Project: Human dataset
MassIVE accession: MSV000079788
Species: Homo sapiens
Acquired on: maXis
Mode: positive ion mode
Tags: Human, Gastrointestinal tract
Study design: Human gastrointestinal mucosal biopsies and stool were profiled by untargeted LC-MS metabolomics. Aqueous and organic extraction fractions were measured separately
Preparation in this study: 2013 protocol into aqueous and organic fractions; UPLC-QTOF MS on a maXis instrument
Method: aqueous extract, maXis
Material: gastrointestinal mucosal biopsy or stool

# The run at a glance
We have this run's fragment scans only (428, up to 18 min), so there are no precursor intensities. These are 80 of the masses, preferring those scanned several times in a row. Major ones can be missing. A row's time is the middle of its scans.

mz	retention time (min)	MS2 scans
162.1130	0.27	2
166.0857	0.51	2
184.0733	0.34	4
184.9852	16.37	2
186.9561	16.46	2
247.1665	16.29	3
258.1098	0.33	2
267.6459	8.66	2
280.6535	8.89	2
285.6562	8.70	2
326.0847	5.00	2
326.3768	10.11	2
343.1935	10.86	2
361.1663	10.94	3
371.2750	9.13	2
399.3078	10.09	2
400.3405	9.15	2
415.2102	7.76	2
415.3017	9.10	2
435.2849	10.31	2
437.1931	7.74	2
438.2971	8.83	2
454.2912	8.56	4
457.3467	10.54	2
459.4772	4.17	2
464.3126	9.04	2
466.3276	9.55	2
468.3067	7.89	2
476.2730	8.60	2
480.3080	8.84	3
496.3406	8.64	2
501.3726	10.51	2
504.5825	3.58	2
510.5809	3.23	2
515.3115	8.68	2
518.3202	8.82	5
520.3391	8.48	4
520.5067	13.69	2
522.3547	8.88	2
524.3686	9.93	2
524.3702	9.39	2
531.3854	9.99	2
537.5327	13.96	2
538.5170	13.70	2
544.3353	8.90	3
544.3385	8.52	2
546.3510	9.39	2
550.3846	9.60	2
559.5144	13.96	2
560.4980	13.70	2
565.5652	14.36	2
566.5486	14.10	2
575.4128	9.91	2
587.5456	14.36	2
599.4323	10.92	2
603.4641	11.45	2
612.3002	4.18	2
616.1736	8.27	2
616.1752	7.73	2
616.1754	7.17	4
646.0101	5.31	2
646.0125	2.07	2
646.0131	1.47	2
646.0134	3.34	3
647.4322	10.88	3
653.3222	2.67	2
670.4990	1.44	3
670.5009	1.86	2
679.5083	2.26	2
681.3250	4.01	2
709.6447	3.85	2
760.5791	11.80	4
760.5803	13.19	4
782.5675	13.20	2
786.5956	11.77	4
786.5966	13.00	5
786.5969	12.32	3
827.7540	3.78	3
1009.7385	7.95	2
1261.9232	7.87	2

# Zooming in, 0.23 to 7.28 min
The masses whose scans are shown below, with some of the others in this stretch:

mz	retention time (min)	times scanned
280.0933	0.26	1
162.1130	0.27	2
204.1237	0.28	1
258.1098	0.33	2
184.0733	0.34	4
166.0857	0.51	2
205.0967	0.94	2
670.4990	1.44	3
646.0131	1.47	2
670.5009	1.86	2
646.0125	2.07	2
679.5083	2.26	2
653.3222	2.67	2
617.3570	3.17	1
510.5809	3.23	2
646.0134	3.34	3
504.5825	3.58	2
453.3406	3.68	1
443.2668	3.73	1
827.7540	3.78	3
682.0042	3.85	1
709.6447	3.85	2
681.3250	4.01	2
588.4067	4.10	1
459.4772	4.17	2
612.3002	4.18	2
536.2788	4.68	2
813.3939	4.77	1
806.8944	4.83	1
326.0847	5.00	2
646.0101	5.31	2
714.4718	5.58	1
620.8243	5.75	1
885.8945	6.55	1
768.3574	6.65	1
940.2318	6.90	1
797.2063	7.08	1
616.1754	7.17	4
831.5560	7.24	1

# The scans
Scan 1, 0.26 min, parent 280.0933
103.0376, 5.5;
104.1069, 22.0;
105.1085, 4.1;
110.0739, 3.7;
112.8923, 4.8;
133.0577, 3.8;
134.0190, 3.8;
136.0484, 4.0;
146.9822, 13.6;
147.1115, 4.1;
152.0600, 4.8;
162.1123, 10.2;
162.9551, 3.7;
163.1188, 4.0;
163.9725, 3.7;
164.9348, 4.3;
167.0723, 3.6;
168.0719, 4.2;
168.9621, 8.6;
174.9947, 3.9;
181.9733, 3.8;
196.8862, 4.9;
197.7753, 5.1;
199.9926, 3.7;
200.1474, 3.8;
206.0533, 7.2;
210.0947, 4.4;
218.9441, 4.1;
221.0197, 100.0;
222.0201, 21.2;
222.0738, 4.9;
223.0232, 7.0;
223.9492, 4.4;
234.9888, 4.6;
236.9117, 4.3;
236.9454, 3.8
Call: Tentatively Glycero-3-phosphocholine, C[N+](C)(C)CCOP(=O)([O-])OCC(O)CO (C8H20NO6P, [M+Na]+). This scan alone may not settle the call.
Peaks: 103.0376 C4H7O3+; 104.1069 C5H14NO+; 146.9822 C2H5NaO4P+; 162.1123 C7H16NO3+; 206.0533 C5H14NNaO4P+; 221.0197 C5H11NaO6P+
Ranked candidates for C8H20NO6P [M+Na]+: Glycero-3-phosphocholine, C[N+](C)(C)CCOP(=O)([O-])OCC(O)CO (0.54); beta-glycerylphosphocholine, C[N+](C)(C)CCOP(=O)([O-])OC(CO)CO (0.10); other (0.36)

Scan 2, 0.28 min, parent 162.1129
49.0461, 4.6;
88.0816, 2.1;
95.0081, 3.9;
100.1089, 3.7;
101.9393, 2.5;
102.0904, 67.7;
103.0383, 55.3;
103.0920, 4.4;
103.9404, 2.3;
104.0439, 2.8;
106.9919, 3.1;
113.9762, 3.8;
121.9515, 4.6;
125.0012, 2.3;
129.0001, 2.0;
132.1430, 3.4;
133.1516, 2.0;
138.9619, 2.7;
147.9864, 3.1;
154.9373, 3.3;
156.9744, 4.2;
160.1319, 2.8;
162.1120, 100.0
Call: Ion C7H16NO3+, likely [M]+ of C7H16NO3; structure open. This scan alone may not settle the call.
Peaks: 102.0904 C5H12NO+; 103.0383 C4H7O3+; 162.1120 C7H16NO3+ (precursor)
Ranked candidates for C7H16NO3 [M]+: CC(=O)OC(O)C[N+](C)(C)C (in silico) (0.12); Carnitine, C[N+](C)(C)CC(O)CC(=O)O (0.10); (2-hydroxy-3-methoxy-3-oxopropyl)-trimethylazanium, COC(=O)C(O)C[N+](C)(C)C (0.06); other (0.72)

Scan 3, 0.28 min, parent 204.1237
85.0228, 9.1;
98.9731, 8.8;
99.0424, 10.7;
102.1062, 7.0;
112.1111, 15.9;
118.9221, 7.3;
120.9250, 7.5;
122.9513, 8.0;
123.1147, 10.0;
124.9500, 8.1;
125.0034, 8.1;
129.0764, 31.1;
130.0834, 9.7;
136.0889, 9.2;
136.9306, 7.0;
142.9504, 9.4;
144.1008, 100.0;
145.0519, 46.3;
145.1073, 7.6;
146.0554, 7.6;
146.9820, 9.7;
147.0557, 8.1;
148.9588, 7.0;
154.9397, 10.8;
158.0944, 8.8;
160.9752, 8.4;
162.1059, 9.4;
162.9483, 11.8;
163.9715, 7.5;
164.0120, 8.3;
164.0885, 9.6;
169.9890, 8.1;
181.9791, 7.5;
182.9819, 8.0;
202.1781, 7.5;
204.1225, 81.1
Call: Ion formula probably C9H18NO4+. This scan alone may not settle the call.
Peaks: 99.0424 C5H7O2+; 112.1111 C7H14N+; 144.1008 C7H14NO2+; 204.1225 C9H18NO4+ (precursor)

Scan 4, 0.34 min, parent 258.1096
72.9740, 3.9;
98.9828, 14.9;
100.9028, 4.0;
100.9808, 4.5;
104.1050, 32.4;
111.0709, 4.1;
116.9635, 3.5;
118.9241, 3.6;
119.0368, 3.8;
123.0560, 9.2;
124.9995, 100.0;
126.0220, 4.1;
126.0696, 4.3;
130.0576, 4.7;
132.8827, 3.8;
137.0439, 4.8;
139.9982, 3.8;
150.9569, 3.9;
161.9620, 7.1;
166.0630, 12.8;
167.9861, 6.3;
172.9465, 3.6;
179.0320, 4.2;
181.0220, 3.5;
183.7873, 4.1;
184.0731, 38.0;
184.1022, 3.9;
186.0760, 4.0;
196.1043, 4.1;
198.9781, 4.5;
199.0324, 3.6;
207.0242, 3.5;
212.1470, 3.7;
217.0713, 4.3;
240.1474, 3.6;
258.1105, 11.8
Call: Comes out with scan 1, and together they fit one molecule, C8H20NO6P, as [M+Na]+ there and [M+H]+ here. The ion is then C8H21NO6P+.
Peaks: 98.9828 H4O4P+; 124.9995 C2H6O4P+; 166.0630 C5H13NO3P+; 184.0731 C5H15NO4P+; 258.1105 C8H21NO6P+ (precursor)

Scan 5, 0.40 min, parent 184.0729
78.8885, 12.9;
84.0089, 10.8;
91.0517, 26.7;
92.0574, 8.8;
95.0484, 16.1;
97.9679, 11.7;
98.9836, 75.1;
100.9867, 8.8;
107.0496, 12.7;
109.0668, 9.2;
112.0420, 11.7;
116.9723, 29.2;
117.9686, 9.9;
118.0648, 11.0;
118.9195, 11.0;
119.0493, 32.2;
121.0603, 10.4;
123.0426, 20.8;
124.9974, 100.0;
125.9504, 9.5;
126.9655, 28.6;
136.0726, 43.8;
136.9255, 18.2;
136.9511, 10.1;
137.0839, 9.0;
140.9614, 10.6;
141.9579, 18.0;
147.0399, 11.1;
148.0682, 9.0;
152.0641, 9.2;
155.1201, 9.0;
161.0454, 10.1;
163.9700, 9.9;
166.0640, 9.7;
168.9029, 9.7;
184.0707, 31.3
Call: Ion formula C5H15NO4P+; adduct and structure open. This scan alone may not settle the call. Some main peaks are unassigned, so the spectrum may be mixed.

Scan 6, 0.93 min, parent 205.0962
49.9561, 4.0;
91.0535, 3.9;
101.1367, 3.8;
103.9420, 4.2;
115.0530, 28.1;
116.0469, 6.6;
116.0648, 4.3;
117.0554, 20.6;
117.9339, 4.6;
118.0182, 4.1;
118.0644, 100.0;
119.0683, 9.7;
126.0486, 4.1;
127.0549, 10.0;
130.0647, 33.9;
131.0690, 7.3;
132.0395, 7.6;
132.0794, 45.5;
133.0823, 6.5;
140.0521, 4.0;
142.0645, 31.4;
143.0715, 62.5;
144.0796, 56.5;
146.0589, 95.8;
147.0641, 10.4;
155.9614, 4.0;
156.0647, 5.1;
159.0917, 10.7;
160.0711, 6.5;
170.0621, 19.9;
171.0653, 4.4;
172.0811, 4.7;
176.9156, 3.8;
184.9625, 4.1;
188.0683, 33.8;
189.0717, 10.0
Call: Putatively Tryptophan (C11H12N2O2, [M+H]+): NC(Cc1c[nH]c2ccccc12)C(=O)O.
Peaks: 91.0535 C7H7+; 115.0530 C9H7+; 118.0644 C8H8N+; 127.0549 C10H7+; 130.0647 C9H8N+ indolylmethyl (quinolinium); 132.0794 C9H10N+; 142.0645 C10H8N+; 144.0796 C10H10N+; 146.0589 C9H8NO+; 159.0917 C10H11N2+ tryptophan immonium

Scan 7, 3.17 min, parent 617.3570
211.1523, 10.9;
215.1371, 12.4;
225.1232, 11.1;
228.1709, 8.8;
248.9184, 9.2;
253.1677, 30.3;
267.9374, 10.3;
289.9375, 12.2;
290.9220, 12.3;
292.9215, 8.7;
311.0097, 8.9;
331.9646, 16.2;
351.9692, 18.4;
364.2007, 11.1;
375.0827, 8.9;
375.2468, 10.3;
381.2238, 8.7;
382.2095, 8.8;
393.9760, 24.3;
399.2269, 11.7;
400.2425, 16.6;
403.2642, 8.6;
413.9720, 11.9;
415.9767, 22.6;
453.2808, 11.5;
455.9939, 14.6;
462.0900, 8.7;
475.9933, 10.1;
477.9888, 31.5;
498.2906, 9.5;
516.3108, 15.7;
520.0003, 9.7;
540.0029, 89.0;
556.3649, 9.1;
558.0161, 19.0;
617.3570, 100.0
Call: Ion formula probably C26H49N8O9+. This scan alone may not settle the call. Some main peaks are unassigned, so the spectrum may be mixed.

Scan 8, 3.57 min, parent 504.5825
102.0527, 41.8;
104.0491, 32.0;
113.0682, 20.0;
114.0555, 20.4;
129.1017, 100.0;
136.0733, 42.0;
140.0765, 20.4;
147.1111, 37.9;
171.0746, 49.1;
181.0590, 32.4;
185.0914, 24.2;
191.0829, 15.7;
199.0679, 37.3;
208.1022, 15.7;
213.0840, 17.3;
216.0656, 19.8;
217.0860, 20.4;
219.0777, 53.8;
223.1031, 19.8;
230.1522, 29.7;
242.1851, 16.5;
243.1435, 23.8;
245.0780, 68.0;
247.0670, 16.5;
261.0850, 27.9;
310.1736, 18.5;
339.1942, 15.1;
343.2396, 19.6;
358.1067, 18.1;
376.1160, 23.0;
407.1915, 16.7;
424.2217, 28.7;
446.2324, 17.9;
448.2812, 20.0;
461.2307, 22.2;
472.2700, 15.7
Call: Small ions: 147.1111 C6H15N2O2+, 114.0555 C5H8NO2+, 104.0491 C7H6N+.

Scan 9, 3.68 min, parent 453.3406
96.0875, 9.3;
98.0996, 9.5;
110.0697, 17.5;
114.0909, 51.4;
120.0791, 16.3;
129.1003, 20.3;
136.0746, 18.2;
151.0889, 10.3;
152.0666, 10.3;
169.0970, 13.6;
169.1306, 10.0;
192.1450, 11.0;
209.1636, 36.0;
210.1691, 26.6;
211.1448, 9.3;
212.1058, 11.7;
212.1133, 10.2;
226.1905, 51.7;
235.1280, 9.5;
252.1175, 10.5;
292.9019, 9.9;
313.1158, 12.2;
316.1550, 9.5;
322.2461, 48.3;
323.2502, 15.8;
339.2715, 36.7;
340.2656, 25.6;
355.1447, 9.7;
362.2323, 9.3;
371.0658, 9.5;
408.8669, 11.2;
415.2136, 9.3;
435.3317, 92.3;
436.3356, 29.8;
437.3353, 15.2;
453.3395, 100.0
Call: Ion formula probably C24H45N4O4+. This scan alone may not settle the call.
Peaks: 110.0697 C5H8N3+; 114.0909 C6H12NO+; 120.0791 C8H10N+; 136.0746 C8H10NO+; 152.0666 C3H10N3O4+; 169.0970 C8H13N2O2+; 209.1636 C12H21N2O+; 211.1448 C11H19N2O2+; 212.1058 C14H14NO+; 226.1905 C12H24N3O+; 322.2461 C18H32N3O2+; 435.3317 C24H43N4O3+; 453.3395 C24H45N4O4+ (precursor)

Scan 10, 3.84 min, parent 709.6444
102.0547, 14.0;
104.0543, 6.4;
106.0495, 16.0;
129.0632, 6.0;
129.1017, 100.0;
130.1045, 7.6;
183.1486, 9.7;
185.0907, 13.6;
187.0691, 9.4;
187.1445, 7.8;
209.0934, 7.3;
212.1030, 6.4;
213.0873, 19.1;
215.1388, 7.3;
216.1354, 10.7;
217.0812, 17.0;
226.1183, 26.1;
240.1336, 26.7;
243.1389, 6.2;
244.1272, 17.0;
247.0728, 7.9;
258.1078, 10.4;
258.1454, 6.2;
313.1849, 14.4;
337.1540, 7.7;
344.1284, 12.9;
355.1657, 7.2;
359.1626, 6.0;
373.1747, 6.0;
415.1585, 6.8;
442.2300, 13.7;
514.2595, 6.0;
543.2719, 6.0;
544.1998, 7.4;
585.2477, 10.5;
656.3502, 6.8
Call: Small ions: 106.0495 C3H8NO3+, 102.0547 C4H8NO2+.

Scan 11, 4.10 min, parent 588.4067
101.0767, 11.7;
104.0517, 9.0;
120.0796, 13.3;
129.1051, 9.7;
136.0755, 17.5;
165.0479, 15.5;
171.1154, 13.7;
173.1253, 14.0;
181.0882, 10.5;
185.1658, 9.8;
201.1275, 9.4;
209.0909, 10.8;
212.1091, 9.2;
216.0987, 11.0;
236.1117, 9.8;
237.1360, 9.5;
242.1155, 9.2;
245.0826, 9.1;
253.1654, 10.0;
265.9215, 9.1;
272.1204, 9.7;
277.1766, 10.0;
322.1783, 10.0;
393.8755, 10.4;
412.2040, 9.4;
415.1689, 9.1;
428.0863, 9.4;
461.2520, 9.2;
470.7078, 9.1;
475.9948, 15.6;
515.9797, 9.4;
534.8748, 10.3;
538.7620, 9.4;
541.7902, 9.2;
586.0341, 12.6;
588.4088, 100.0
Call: Ion formula probably C30H55N5NaO5+. Another ion of the same compound would help confirm this.
Peaks: 120.0796 C8H10N+; 136.0755 C8H10NO+; 185.1658 C10H21N2O+; 201.1275 C14H17O+; 209.0909 C10H13N2O3+; 272.1204 C9H19N3NaO5+; 588.4088 C30H55N5NaO5+ (precursor)

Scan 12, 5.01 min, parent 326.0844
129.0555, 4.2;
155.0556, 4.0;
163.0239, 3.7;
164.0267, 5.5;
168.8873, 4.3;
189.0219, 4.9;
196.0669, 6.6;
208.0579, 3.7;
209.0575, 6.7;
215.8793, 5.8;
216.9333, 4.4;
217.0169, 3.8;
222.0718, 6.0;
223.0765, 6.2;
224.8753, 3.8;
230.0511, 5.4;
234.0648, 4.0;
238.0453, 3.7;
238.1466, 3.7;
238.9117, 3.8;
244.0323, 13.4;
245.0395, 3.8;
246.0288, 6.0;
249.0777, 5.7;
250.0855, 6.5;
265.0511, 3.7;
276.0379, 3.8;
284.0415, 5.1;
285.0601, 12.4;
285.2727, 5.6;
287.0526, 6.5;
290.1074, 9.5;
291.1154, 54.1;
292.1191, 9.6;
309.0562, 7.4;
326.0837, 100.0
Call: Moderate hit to Midazolam, Cc1ncc2n1-c1ccc(Cl)cc1C(c1ccccc1F)=NC2; C18H13ClFN3 as [M+H]+. The formula is firmer than the structure.
Peaks: 189.0219 C10H6ClN2+; 222.0718 C15H9FN+; 244.0323 C14H8ClFN+; 265.0511 C16H10ClN2+; 285.0601 C16H11ClFN2+; 290.1074 C18H13FN3+; 309.0562 C18H11ClFN2+; 326.0837 C18H14ClFN3+ (precursor)

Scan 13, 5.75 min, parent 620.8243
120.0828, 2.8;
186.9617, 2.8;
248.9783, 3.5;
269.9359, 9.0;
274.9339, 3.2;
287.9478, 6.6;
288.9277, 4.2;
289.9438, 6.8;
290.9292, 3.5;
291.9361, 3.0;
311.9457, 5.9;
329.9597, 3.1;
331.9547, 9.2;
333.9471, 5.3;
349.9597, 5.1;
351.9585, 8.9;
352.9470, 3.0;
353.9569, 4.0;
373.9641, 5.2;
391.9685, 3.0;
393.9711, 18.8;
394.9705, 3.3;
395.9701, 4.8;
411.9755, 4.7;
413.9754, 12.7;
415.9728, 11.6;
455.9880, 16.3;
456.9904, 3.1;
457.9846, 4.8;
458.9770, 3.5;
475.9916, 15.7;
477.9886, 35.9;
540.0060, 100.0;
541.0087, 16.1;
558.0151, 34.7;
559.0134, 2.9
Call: Reads as inorganic or metal-containing ion. This scan alone may not settle the call.

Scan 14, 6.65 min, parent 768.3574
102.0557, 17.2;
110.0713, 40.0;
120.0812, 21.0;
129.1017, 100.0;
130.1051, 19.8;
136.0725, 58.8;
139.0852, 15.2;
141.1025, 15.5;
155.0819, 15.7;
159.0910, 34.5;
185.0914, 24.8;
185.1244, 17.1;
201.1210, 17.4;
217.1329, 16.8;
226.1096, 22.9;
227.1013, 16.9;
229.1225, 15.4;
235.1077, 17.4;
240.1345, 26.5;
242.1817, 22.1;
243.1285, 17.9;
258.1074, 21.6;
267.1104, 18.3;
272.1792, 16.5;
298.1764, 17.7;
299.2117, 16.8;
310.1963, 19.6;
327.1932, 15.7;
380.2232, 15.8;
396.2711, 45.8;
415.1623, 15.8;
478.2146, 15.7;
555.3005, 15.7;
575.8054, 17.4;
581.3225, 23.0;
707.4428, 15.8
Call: Small ions: 120.0812 C8H10N+, 102.0557 C4H8NO2+. Often a marker: 120.0812 (phenylalanine immonium); isomers are possible.

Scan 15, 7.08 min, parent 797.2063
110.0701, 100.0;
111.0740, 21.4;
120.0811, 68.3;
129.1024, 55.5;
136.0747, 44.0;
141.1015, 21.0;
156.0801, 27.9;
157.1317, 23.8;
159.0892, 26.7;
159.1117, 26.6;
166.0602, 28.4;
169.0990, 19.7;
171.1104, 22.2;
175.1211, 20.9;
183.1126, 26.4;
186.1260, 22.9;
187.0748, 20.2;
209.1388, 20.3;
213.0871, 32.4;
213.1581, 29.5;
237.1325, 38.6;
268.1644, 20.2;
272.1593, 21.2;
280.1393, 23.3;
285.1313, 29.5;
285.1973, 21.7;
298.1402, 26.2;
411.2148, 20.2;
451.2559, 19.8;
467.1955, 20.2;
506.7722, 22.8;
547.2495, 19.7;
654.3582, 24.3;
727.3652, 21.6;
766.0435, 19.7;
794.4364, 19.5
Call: Small ions: 156.0801 C11H10N+, 120.0811 C8H10N+. Often a marker: 120.0811 (phenylalanine immonium); isomers are possible.

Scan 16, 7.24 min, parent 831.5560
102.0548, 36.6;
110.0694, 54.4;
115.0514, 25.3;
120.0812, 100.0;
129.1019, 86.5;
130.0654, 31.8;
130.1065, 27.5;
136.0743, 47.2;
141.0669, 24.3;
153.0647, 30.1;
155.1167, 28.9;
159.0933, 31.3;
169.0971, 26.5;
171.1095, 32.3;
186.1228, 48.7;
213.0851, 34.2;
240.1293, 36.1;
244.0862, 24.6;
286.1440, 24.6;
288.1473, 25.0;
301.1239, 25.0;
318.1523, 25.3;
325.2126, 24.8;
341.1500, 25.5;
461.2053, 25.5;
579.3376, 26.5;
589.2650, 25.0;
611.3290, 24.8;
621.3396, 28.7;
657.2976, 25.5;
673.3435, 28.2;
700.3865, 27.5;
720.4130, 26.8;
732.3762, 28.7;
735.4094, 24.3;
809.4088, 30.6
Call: Small ions: 130.0654 C9H8N+, 120.0812 C8H10N+, 102.0548 C4H8NO2+. Often a marker: 130.0654 (indole methylene), 120.0812 (phenylalanine immonium); isomers are possible.

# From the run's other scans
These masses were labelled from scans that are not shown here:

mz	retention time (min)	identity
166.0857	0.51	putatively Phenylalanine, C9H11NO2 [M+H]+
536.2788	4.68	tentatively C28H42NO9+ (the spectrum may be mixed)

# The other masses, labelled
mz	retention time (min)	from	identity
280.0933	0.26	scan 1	tentatively Glycero-3-phosphocholine, C8H20NO6P [M+Na]+
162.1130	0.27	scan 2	probably C7H16NO3 [M]+
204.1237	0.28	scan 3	tentatively C9H18NO4+
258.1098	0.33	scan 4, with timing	probably [M+H]+ of the molecule that gives 280.0933 (tentatively Glycero-3-phosphocholine)
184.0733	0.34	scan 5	probably C5H15NO4P+ (the spectrum may be mixed)
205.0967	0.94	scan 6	putatively Tryptophan, C11H12N2O2 [M+H]+
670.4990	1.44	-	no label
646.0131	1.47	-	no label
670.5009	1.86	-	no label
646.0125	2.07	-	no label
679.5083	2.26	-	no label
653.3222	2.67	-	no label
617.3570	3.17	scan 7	tentatively C26H49N8O9+ (the spectrum may be mixed)
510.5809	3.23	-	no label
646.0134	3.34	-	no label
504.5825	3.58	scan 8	no label
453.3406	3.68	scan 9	tentatively C24H45N4O4+
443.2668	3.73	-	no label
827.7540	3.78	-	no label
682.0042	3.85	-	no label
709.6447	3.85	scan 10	no label
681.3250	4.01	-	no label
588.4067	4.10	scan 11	tentatively C30H55N5NaO5+
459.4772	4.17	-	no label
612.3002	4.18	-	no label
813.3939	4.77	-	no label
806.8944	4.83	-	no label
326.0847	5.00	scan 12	tentatively Midazolam or an isomer, C18H13ClFN3 [M+H]+
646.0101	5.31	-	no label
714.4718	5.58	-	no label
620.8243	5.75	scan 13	probably an inorganic or metal-containing ion
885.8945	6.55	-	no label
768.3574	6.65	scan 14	no label
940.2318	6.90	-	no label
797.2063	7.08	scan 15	no label
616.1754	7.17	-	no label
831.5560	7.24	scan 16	no label

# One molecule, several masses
- At 0.26 min, 2 masses probably come from one molecule, tentatively Glycero-3-phosphocholine (C8H20NO6P): 280.0933 [M+Na]+ and 258.1098 [M+H]+.